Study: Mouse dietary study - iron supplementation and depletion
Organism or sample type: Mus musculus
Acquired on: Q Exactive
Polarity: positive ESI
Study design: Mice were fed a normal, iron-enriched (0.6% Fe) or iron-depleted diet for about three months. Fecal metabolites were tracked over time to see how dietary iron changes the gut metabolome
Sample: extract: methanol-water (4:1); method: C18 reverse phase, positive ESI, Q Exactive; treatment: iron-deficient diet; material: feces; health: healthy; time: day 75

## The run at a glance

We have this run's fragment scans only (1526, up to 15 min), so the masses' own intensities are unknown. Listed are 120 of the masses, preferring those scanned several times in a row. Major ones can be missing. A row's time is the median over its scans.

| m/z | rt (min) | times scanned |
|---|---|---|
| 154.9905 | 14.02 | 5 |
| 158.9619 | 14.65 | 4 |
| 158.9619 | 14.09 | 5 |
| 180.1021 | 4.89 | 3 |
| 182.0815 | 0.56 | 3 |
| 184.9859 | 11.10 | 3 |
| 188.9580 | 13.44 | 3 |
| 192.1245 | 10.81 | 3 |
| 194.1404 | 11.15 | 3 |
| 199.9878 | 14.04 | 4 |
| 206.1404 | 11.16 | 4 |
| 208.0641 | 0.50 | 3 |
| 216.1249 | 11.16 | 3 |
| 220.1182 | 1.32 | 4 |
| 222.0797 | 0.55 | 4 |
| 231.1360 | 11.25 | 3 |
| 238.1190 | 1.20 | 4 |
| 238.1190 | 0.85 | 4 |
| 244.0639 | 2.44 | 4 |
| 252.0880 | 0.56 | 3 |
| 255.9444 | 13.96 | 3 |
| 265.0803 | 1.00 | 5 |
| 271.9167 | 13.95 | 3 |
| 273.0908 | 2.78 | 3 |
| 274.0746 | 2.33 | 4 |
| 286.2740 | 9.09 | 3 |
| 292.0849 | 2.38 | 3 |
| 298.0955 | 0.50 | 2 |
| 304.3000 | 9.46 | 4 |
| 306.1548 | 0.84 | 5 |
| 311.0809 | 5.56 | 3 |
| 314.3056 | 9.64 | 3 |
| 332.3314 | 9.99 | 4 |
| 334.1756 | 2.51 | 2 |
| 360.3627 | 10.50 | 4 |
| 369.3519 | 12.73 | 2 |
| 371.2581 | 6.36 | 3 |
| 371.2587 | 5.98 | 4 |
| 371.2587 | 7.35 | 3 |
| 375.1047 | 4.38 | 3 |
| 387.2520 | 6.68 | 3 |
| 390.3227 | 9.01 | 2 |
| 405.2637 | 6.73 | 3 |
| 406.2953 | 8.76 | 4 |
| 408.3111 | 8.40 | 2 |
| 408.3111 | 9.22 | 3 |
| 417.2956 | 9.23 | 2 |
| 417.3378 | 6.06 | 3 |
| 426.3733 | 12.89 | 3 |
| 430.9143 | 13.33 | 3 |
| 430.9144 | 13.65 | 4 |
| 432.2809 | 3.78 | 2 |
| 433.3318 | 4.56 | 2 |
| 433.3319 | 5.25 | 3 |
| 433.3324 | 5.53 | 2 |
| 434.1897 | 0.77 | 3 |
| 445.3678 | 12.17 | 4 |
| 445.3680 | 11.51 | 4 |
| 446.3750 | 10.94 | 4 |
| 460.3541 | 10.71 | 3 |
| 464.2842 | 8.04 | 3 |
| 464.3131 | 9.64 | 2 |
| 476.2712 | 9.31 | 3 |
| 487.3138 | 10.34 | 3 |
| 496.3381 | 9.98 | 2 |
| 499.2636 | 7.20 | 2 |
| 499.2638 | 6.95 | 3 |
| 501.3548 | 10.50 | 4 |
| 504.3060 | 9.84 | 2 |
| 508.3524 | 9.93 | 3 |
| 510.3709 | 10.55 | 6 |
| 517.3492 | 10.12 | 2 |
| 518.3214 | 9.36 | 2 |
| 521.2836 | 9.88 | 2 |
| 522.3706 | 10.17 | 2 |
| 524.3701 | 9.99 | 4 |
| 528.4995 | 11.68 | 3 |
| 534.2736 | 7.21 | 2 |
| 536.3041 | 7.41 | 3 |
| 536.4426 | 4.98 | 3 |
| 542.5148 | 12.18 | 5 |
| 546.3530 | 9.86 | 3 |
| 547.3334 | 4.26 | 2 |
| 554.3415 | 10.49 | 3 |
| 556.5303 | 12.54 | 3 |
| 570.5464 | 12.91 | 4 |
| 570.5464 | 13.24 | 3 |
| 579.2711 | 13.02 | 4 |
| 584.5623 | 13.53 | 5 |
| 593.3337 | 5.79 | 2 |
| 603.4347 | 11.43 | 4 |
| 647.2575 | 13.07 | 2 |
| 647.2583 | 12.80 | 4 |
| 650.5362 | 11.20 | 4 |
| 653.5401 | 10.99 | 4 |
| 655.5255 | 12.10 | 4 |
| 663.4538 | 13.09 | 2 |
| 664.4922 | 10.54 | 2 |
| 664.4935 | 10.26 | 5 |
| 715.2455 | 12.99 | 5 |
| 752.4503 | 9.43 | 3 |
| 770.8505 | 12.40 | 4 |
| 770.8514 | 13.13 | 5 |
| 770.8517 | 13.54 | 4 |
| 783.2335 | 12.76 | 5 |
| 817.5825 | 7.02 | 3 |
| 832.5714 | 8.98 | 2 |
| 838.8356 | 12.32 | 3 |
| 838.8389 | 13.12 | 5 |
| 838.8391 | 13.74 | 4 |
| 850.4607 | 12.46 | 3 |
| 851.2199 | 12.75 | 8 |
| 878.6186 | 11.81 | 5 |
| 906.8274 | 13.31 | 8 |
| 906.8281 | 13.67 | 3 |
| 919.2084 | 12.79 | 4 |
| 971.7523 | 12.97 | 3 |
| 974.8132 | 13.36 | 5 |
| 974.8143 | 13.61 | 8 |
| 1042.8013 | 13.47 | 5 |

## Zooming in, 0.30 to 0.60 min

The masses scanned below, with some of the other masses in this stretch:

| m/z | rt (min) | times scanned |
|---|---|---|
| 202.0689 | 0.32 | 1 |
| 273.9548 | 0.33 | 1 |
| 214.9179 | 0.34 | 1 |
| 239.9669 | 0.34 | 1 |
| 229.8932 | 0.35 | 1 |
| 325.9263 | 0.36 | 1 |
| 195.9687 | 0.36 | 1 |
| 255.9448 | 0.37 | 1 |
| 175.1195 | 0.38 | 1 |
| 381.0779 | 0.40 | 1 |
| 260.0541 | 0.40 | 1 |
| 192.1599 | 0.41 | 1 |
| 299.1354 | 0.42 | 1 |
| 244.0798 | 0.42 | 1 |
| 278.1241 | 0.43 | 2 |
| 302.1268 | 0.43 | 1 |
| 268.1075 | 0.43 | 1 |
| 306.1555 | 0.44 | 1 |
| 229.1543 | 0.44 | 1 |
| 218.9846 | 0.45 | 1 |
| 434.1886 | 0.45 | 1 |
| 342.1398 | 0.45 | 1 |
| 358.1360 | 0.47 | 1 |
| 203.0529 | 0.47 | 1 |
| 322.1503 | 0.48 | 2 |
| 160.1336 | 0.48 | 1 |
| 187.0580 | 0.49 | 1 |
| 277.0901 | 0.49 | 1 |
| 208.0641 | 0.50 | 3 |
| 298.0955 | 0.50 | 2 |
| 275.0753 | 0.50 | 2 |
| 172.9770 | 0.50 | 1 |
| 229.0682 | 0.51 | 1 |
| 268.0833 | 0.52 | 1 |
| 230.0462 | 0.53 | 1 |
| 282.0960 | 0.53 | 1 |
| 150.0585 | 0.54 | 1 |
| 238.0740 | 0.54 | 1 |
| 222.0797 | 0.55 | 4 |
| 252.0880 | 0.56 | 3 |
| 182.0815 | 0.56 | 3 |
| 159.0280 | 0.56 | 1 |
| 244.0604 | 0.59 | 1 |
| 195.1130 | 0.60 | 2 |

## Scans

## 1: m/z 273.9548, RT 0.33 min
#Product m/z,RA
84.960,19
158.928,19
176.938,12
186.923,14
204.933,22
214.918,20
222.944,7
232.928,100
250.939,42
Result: Likely inorganic or metal-containing ion. Confidence 0.80.

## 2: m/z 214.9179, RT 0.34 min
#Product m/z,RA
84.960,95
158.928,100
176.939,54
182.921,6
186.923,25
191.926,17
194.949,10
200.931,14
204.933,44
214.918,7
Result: Likely inorganic or metal-containing ion. Confidence 0.80.

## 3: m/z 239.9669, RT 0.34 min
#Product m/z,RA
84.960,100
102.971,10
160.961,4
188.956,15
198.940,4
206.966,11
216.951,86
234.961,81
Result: Likely inorganic or metal-containing ion. Confidence 0.80.

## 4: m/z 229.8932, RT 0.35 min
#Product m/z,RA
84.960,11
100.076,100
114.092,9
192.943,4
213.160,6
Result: Likely inorganic or metal-containing ion. Confidence 0.80.

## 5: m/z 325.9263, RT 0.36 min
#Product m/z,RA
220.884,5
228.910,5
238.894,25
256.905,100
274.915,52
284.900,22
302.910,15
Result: Likely inorganic or metal-containing ion. Confidence 0.80.

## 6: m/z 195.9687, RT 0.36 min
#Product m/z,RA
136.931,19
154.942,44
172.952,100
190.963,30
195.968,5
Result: Likely inorganic or metal-containing ion. Confidence 0.80.

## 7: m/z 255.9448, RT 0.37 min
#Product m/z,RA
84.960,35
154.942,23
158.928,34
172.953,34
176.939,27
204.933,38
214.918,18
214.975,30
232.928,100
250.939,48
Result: Likely inorganic or metal-containing ion. Confidence 0.80.

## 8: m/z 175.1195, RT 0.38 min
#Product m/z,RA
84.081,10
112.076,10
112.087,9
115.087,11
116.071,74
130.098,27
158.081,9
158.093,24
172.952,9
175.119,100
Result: Likely Arginine, NC(N)=NCCCC(N)C(=O)O (C6H14N4O2, [M+H]+). Confidence 0.74. Class: Carboxylic acids and derivatives.
Peak assignments: 175.119: C6H15N4O2+ (precursor); 158.093: C6H12N3O2+ (loss of NH3); 130.098: C5H12N3O+ (loss of CH3NO); 116.071: C5H10NO2+ from *CCCC(N)C(=O)O; 115.087: C5H11N2O+ (loss of CH4N2O); 112.087: C5H10N3+ (loss of CH5NO2); 84.081: C5H10N+ (loss of CH5N3O2)
Possible structures for C6H14N4O2 [M+H]+ (probability): Arginine, NC(N)=NCCCC(N)C(=O)O, p=74%; other, p=26%

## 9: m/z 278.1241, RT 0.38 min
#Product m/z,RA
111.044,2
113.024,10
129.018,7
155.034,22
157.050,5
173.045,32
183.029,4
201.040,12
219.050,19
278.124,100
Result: [M]+ of C11H20NO7; best candidate, uncertain: C[N+](C)(C)CCOC(=O)CC(O)(CC(=O)O)C(=O)O. Confidence 0.59.
Peak assignments: 278.124: C11H20NO7+ (precursor); 219.050: C8H11O7+ (loss of C3H9N); 201.040: C8H9O6+; 183.029: C8H7O5+; 173.045: C7H9O5+; 157.050: C7H9O4+; 129.018: C5H5O4+; 113.024: C5H5O3+; 111.044: C6H7O2+
Possible structures for C11H20NO7 [M]+ (probability): C[N+](C)(C)CCOC(=O)CC(O)(CC(=O)O)C(=O)O, p=59%; C[N+](C)(C)CCOC(=O)C(O)(CC(=O)O)CC(=O)O, p=12%; C[N+](C)(C)CCOC(=O)CC(C(=O)O)C(O)C(=O)O, p=6%; other, p=23%

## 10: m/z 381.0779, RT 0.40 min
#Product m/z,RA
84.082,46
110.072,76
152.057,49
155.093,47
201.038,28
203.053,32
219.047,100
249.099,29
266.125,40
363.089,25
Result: Low-mass fragments fit 155.093 C6H11N4O+, 110.072 C5H8N3+, 84.082 C5H10N+. Possible markers: 110.072 (histidine immonium), 84.082 (lysine or pipecolate immonium). No formula scored well. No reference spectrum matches.

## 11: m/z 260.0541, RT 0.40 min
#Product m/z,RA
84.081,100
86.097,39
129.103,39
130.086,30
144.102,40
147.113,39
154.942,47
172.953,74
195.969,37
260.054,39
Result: Best ion formula, uncertain: C6H15NO8P+. This spectrum alone may not be enough to confirm it. Some main peaks are unassigned, so the spectrum may be mixed.

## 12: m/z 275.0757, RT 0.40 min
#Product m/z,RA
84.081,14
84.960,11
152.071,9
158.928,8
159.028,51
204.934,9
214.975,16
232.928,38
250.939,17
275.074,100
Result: Ion formula C10H12N4NaO4+; adduct and structure open. A better scan would help confirm this.

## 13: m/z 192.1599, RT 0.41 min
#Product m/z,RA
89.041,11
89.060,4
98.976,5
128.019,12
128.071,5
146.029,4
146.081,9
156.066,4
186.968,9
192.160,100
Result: Best ion formula, uncertain: C9H22NO3+.

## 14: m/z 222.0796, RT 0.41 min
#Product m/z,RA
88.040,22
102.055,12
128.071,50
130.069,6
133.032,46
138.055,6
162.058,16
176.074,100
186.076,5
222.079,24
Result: Ion formula C8H16NO4S+; adduct and structure open. Confidence 1.00. Class: Carboxylic acids and derivatives.
Peak assignments: 222.079: C8H16NO4S+ (precursor); 186.076: C8H12NO4+; 176.074: C7H14NO2S+ (loss of CH2O2); 162.058: C6H12NO2S+ (loss of C2H4O2); 138.055: C7H8NO2+; 133.032: C5H9O2S+ (loss of C3H7NO2); 130.069: C6H12NS+ (loss of C2H4O4); 128.071: C6H10NO2+ (loss of C2H6O2S); 102.055: C4H8NO2+; 88.040: C3H6NO2+

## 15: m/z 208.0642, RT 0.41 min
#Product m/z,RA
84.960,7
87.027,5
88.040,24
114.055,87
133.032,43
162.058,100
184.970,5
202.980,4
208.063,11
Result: Likely 2-(carboxymethylamino)-4-methylsulfanylbutanoic acid, CSCCC(NCC(=O)O)C(=O)O (C7H13NO4S, [M+H]+). Confidence 0.74. Class: Carboxylic acids and derivatives.
Peak assignments: 208.063: C7H14NO4S+ (precursor); 162.058: C6H12NO2S+ (loss of CH2O2); 133.032: C5H9O2S+ from *C(CCSC)C(=O)O; 114.055: C5H8NO2+ (loss of C2H6O2S); 88.040: C3H6NO2+; 87.027: C4H7S+
Possible structures for C7H13NO4S [M+H]+ (probability): 2-(carboxymethylamino)-4-methylsulfanylbutanoic acid, CSCCC(NCC(=O)O)C(=O)O, p=74%; other, p=26%

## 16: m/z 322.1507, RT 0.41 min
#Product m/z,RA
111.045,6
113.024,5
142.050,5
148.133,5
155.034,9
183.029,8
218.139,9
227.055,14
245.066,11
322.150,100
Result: Best ion formula, uncertain: C13H24NO8+. A better scan would help confirm this. Confidence 0.62.
Peak assignments: 322.150: C13H24NO8+ (precursor); 245.066: C10H13O7+; 227.055: C10H11O6+; 218.139: C10H20NO4+; 155.034: C7H7O4+; 148.133: C7H18NO2+; 142.050: C6H8NO3+; 113.024: C5H5O3+; 111.045: C6H7O2+

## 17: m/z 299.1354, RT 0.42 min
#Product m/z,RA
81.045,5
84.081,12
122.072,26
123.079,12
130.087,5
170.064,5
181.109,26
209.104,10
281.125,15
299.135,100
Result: Level 4: C12H18N4O5 | [M+H]+.
Peak assignments: 299.135: C12H19N4O5+ (precursor); 281.125: C12H17N4O4+ (loss of H2O); 209.104: C9H13N4O2+ (loss of C3H6O3); 181.109: C8H13N4O+; 130.087: C6H12NO2+; 123.079: C6H9N3+•; 122.072: C6H8N3+; 84.081: C5H10N+; 81.045: C4H5N2+

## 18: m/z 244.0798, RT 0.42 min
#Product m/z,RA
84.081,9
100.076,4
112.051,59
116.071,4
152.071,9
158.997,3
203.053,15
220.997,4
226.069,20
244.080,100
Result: Ion C8H15NNaO6+, likely [M+Na]+ of C8H15NO6; structure open.

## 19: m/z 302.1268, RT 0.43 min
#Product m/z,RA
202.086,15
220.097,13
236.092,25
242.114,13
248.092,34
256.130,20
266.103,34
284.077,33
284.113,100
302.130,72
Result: No formula scored well. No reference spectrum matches.

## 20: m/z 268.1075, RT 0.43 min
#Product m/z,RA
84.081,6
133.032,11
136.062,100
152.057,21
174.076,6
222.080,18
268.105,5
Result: Low-mass fragments fit 136.062 C5H6N5+, 84.081 C5H10N+. Possible markers: 136.062 (protonated adenine). No formula scored well. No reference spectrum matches.

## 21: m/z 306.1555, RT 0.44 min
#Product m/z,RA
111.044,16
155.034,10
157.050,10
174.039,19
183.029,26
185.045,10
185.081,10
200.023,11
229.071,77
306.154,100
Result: Best ion formula, uncertain: C13H24NO7+. A better scan would help confirm this. Confidence 0.72.
Peak assignments: 306.154: C13H24NO7+ (precursor); 229.071: C10H13O6+; 185.081: C9H13O4+; 157.050: C7H9O4+; 155.034: C7H7O4+; 111.044: C6H7O2+

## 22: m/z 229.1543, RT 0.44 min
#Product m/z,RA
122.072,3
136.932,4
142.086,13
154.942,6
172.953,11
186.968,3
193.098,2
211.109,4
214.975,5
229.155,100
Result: Ion formula C11H21N2O3+; adduct and structure open. A better scan would help confirm this.

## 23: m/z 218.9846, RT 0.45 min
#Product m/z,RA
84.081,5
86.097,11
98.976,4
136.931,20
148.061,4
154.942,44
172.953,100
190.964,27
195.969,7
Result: Likely inorganic or metal-containing ion. Confidence 0.80.

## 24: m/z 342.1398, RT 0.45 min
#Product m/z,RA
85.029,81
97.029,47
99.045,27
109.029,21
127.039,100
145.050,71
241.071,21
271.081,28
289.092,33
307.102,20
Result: Ion C12H24NO10+, likely [M+NH4]+ of C12H20O10; structure open. Confidence 0.99.
Peak assignments: 307.102: C12H19O9+ (loss of H2O + NH3); 289.092: C12H17O8+ (loss of 2 H2O + NH3); 271.081: C12H15O7+; 241.071: C11H13O6+; 145.050: C6H9O4+; 127.039: C6H7O3+; 109.029: C6H5O2+; 99.045: C5H7O2+; 97.029: C5H5O2+; 85.029: C4H5O2+

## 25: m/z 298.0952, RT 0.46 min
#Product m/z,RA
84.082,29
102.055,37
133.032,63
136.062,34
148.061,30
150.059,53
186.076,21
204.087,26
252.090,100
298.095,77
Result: Precursor loses CH2O2 to 252.090. Low-mass fragments fit 136.062 C5H6N5+, 102.055 C4H8NO2+, 84.082 C5H10N+. Possible markers: 136.062 (protonated adenine), 84.082 (lysine or pipecolate immonium). Candidate ion formulas, none certain: C10H20NO7S+, score 0.48. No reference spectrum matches.

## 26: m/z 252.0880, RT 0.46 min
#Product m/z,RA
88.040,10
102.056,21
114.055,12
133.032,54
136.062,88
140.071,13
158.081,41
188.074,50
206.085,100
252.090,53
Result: Low-mass fragments fit 158.081 C7H12NO3+, 140.071 C7H10NO2+, 114.055 C5H8NO2+, 102.056 C4H8NO2+, 88.040 C3H6NO2+. No formula scored well. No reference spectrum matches.

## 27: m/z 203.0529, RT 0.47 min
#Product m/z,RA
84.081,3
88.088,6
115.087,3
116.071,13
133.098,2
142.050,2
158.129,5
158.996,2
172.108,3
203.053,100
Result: No formula scored well. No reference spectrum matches.

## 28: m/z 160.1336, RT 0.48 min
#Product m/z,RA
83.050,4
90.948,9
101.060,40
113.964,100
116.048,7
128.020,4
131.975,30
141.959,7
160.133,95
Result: Best ion formula, uncertain: C8H18NO2+.

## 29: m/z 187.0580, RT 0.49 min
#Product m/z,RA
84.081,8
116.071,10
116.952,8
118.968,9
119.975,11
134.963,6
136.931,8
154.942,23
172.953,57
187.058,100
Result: No formula scored well. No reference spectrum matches.

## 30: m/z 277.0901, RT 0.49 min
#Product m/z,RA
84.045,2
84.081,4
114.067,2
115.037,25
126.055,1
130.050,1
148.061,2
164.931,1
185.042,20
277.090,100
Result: Precursor loses C6H10O5 to 115.037. Low-mass fragments fit 130.050 C5H8NO3+, 126.055 C6H8NO2+, 114.067 C4H8N3O+, 84.081 C5H10N+, 84.045 C4H6NO+. No formula scored well. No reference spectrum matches.

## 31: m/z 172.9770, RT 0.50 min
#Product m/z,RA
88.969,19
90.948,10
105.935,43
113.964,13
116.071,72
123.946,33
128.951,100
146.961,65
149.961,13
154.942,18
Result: Likely inorganic or metal-containing ion. Confidence 0.80.

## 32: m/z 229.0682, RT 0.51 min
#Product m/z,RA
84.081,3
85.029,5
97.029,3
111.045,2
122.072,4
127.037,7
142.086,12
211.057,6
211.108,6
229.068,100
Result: Precursor loses H2O to 211.057. Low-mass fragments fit 122.072 C6H8N3+, 85.029 C4H5O2+. No formula scored well. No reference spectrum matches.

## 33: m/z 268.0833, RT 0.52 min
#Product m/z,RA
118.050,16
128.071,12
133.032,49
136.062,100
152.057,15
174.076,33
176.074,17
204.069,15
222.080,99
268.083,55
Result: Low-mass fragments fit 136.062 C5H6N5+, 128.071 C6H10NO2+, 118.050 C4H8NO3+. Possible markers: 136.062 (protonated adenine). No formula scored well. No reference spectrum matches.

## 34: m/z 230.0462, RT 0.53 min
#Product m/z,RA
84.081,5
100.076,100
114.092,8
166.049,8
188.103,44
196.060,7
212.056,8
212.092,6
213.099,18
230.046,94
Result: Appears at about the same time as scan 15, and the two masses fit one molecule, C7H13NO4S, as [M+H]+ there and [M+Na]+ here. [M+Na]+ of C7H13NO4S; best candidate, uncertain: 2-(carboxymethylamino)-4-methylsulfanylbutanoic acid, CSCCC(NCC(=O)O)C(=O)O. Confidence 0.69. Class: Carboxylic acids and derivatives. This ion alone may not settle the call.
Peak assignments: 230.046: C7H13NNaO4S+ (precursor); 114.092: C6H12NO+; 100.076: C5H10NO+; 84.081: C5H10N+

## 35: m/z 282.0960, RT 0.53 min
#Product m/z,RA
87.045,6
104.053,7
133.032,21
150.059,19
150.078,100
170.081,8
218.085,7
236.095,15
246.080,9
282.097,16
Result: Low-mass fragments fit 150.078 C6H8N5+, 87.045 C4H7O2+. No formula scored well. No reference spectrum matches.

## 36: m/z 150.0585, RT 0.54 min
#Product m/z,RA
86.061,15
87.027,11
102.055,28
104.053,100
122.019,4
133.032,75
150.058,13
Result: Ion formula C5H12NO2S+; adduct and structure open. Confidence 1.00. Class: Carboxylic acids and derivatives.
Peak assignments: 150.058: C5H12NO2S+ (precursor); 133.032: C5H9O2S+ (loss of NH3); 104.053: C4H10NS+ (loss of CH2O2); 102.055: C4H8NO2+ (loss of CH4S); 87.027: C4H7S+ (loss of CH5NO2); 86.061: C4H8NO+ (loss of CH4OS)

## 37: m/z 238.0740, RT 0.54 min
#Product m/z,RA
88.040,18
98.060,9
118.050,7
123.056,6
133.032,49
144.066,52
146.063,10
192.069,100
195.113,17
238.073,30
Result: Level 3: related to the [M+H]+ ion of N-lactoyl-Methionine, CSCCC(NC(=O)C(C)O)C(=O)O, with +O (+15.9949 Da). (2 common, 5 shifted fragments) Ion C8H16NO5S+, neutral C8H15NO5S. The formula is firmer than the structure.
Peak assignments: 238.073: C8H16NO5S+ (precursor); 192.069: C7H14NO3S+ (loss of CH2O2); 146.063: C6H12NOS+ (loss of C2H4O4); 144.066: C6H10NO3+ (loss of C2H6O2S); 133.032: C5H9O2S+; 118.050: C4H8NO3+; 98.060: C5H8NO+

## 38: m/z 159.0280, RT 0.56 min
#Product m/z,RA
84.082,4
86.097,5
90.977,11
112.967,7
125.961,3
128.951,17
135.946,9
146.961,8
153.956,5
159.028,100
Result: Likely inorganic or metal-containing ion. Confidence 0.80.

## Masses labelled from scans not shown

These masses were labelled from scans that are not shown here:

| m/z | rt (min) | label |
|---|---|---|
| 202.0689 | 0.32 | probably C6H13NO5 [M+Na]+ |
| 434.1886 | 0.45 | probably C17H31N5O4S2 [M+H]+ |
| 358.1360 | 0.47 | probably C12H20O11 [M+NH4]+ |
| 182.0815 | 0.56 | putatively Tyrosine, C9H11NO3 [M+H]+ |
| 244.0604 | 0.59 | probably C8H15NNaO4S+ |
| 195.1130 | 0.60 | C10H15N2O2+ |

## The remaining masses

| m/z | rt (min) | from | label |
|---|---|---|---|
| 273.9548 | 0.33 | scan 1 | probably an inorganic or metal-containing ion |
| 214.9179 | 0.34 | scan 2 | probably an inorganic or metal-containing ion |
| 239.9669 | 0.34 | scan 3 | probably an inorganic or metal-containing ion |
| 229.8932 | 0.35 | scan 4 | probably an inorganic or metal-containing ion |
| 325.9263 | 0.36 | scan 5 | probably an inorganic or metal-containing ion |
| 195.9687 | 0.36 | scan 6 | probably an inorganic or metal-containing ion |
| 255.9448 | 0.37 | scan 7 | probably an inorganic or metal-containing ion |
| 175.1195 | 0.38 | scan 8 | likely Arginine, C6H14N4O2 [M+H]+ |
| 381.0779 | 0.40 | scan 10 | unknown |
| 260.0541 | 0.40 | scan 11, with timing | tentatively C6H15NO8P+ (the spectrum may be mixed), though it may just be [M+K]+ of the molecule that gives 244.0798 (C8H15NO6) |
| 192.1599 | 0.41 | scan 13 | tentatively C9H22NO3+ |
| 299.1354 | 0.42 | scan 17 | probably C12H18N4O5 [M+H]+ |
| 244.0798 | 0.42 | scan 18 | probably C8H15NO6 [M+Na]+ |
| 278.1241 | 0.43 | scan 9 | tentatively C[N+](C)(C)CCOC(=O)CC(O)(CC(=O)O)C(=O)O, C11H20NO7 [M]+ |
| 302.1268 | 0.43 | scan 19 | unknown |
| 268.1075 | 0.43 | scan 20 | unknown |
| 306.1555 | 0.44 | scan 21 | tentatively C13H24NO7+ |
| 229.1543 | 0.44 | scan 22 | probably C11H21N2O3+ |
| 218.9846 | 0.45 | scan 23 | probably an inorganic or metal-containing ion |
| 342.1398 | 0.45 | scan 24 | probably C12H20O10 [M+NH4]+ |
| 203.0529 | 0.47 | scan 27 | unknown |
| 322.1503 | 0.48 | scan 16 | tentatively C13H24NO8+ |
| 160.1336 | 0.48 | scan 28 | tentatively C8H18NO2+ |
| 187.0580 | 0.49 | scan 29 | unknown |
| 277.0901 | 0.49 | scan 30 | unknown |
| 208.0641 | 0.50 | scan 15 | likely 2-(carboxymethylamino)-4-methylsulfanylbutanoic acid, C7H13NO4S [M+H]+ |
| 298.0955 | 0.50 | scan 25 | unknown |
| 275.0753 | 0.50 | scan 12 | probably C10H12N4NaO4+ |
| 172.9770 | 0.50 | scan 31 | probably an inorganic or metal-containing ion |
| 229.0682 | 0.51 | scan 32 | unknown |
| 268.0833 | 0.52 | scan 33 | unknown |
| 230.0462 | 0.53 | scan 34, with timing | probably [M+Na]+ of the molecule that gives 208.0641 (C7H13NO4S) |
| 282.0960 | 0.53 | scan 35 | unknown |
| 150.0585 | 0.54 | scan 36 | C5H12NO2S+ |
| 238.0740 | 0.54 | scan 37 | probably C8H15NO5S [M+H]+ |
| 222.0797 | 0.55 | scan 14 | C8H16NO4S+ |
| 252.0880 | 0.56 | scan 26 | unknown |
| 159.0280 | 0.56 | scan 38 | probably an inorganic or metal-containing ion |

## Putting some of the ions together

- At 0.50 min, 2 masses probably come from one molecule, likely 2-(carboxymethylamino)-4-methylsulfanylbutanoic acid (C7H13NO4S): 208.0641 [M+H]+ and 230.0462 [M+Na]+.